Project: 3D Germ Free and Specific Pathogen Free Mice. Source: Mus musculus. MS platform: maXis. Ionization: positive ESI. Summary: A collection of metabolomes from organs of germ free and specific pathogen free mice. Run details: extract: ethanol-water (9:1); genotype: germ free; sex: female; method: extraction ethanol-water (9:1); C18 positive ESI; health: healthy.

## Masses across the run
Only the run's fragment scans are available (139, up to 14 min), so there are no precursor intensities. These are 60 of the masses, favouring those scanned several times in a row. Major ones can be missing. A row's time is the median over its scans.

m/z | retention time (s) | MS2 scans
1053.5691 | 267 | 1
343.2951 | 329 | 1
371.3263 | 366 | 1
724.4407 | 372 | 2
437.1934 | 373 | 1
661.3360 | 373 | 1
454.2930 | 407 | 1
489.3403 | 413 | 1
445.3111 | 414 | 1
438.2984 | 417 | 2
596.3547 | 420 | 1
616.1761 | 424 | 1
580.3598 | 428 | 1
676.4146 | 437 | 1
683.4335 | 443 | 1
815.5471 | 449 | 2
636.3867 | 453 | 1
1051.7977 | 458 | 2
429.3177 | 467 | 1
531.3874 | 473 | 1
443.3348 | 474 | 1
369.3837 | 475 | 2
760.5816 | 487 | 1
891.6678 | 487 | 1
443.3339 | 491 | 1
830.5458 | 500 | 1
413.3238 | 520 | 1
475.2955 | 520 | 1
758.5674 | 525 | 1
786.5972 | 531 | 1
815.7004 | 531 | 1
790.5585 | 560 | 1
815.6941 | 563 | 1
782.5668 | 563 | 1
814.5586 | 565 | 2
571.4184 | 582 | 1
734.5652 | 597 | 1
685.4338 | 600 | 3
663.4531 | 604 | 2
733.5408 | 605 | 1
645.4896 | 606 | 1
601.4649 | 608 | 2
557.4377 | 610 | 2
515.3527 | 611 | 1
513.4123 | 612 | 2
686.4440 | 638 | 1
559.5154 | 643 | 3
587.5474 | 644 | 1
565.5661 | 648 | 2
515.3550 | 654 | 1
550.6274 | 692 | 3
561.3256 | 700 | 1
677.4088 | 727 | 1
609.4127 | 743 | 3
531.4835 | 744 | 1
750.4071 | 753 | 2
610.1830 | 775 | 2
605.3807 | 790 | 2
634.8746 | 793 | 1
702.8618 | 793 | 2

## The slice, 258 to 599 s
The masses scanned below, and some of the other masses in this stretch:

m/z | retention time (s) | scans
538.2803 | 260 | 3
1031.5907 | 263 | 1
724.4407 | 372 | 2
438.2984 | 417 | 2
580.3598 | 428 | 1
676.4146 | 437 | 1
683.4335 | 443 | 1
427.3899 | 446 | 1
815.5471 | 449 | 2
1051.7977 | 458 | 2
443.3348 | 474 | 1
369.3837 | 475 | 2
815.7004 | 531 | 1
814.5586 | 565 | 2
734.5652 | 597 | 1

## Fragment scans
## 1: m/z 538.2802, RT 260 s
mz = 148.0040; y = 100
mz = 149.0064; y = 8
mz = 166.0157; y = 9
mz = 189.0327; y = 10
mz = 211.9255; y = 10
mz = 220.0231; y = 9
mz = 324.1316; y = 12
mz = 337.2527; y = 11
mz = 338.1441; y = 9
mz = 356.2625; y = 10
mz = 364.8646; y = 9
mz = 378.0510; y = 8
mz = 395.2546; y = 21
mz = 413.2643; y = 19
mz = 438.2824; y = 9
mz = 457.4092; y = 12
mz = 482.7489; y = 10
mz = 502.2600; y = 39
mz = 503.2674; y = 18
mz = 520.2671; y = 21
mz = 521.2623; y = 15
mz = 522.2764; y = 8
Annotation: Ion formula C26H45NNaO7S+; adduct and structure open.
Peak assignments:
- 520.2671 C26H43NNaO6S+ loss of H2O
- 413.2643 C24H38NaO4+
- 356.2625 C20H38NO2S+
- 338.1441 C17H24NO4S+
- 220.0231 C10H6NO5+
- 148.0040 C2H7NNaO3S+

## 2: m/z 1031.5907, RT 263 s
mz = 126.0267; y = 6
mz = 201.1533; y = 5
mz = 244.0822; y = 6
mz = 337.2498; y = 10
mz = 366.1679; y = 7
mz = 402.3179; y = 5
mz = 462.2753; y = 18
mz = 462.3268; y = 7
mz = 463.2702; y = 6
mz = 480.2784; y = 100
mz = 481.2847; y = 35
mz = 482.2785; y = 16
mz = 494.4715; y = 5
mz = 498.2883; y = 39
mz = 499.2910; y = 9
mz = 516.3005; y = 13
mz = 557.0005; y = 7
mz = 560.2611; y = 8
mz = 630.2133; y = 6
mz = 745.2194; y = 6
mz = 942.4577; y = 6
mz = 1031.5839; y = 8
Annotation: Ion formula C52H91N2O14S2+; adduct and structure open.
Peak assignments:
- 1031.5839 C52H91N2O14S2+ precursor
- 494.4715 C35H60N+
- 462.3268 C24H48NO5S+
- 337.2498 C19H33N2O3+

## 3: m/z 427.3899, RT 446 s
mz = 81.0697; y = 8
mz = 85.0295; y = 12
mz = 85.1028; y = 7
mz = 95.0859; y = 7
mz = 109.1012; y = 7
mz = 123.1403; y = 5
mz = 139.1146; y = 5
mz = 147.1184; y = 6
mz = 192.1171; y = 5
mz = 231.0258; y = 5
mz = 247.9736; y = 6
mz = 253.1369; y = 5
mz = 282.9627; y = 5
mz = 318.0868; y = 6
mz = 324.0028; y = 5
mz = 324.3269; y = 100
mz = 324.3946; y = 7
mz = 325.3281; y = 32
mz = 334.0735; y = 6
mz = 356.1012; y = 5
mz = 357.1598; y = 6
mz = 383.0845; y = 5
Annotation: Ion C25H51N2O3+, likely [M+H]+ of C25H50N2O3; structure open.
Structure candidates for C25H50N2O3 [M+H]+, most likely first:
- carboxymethyl-dimethyl-[3-(octadecanoylamino)propyl]azanium, CCCCCCCCCCCCCCCCCC(=O)NCCC[N+](C)(C)CC(=O)[O-] (38%)
- CC(C)CCCCCCCCCCCCCCC(=O)NCCC[N+](C)(C)CC(=O)[O-] (7%)
- none of these (55%)
Peak assignments:
- 324.3269 C21H42NO+
- 109.1012 C8H13+
- 95.0859 C7H11+
- 81.0697 C6H9+

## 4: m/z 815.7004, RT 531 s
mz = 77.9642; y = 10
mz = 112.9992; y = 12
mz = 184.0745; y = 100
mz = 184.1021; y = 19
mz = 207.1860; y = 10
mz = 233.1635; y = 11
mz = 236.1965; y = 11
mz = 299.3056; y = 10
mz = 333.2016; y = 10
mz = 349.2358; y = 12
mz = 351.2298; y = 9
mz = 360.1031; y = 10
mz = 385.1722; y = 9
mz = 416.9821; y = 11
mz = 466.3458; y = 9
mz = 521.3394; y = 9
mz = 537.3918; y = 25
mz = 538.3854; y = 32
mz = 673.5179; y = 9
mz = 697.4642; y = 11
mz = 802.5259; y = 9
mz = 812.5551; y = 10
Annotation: [M+H]+ of SM 42:1;O2, C47H95N2O6P (rule-based lipid annotation).
Peak assignments:
- 299.3056 C18H39N2O+
- 233.1635 C14H21N2O+
- 112.9992 CH6O4P+

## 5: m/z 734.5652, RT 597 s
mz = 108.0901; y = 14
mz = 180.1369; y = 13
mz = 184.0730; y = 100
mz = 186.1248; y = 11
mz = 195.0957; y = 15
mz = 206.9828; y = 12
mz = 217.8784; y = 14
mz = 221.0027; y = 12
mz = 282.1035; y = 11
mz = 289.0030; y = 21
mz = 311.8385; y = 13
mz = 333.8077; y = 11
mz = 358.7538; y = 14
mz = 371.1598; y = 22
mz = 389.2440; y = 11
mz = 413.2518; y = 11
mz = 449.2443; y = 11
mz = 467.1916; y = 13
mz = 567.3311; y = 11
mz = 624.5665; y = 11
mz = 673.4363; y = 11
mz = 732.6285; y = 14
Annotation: PC 32:0, C40H80NO8P, [M+H]+; phosphatidylcholine by its class-specific fragments.
Peak assignments:
- 389.2440 C20H38O5P+
- 371.1598 C18H28O6P+
- 184.0730 C5H15NO4P+

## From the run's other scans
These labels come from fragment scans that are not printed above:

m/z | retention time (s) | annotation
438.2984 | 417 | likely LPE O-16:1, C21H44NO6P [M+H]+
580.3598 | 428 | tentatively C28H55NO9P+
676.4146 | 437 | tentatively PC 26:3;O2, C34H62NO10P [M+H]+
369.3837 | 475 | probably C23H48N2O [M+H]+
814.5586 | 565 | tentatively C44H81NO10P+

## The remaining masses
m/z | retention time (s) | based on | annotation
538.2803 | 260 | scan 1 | C26H45NNaO7S+
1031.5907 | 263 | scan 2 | C52H91N2O14S2+
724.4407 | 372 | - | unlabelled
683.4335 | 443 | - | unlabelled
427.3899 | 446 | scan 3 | probably C25H50N2O3 [M+H]+
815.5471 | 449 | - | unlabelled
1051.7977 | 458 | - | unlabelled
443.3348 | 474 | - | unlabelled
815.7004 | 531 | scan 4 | SM 42:1;O2, C47H95N2O6P [M+H]+
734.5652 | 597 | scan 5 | PC 32:0, C40H80NO8P [M+H]+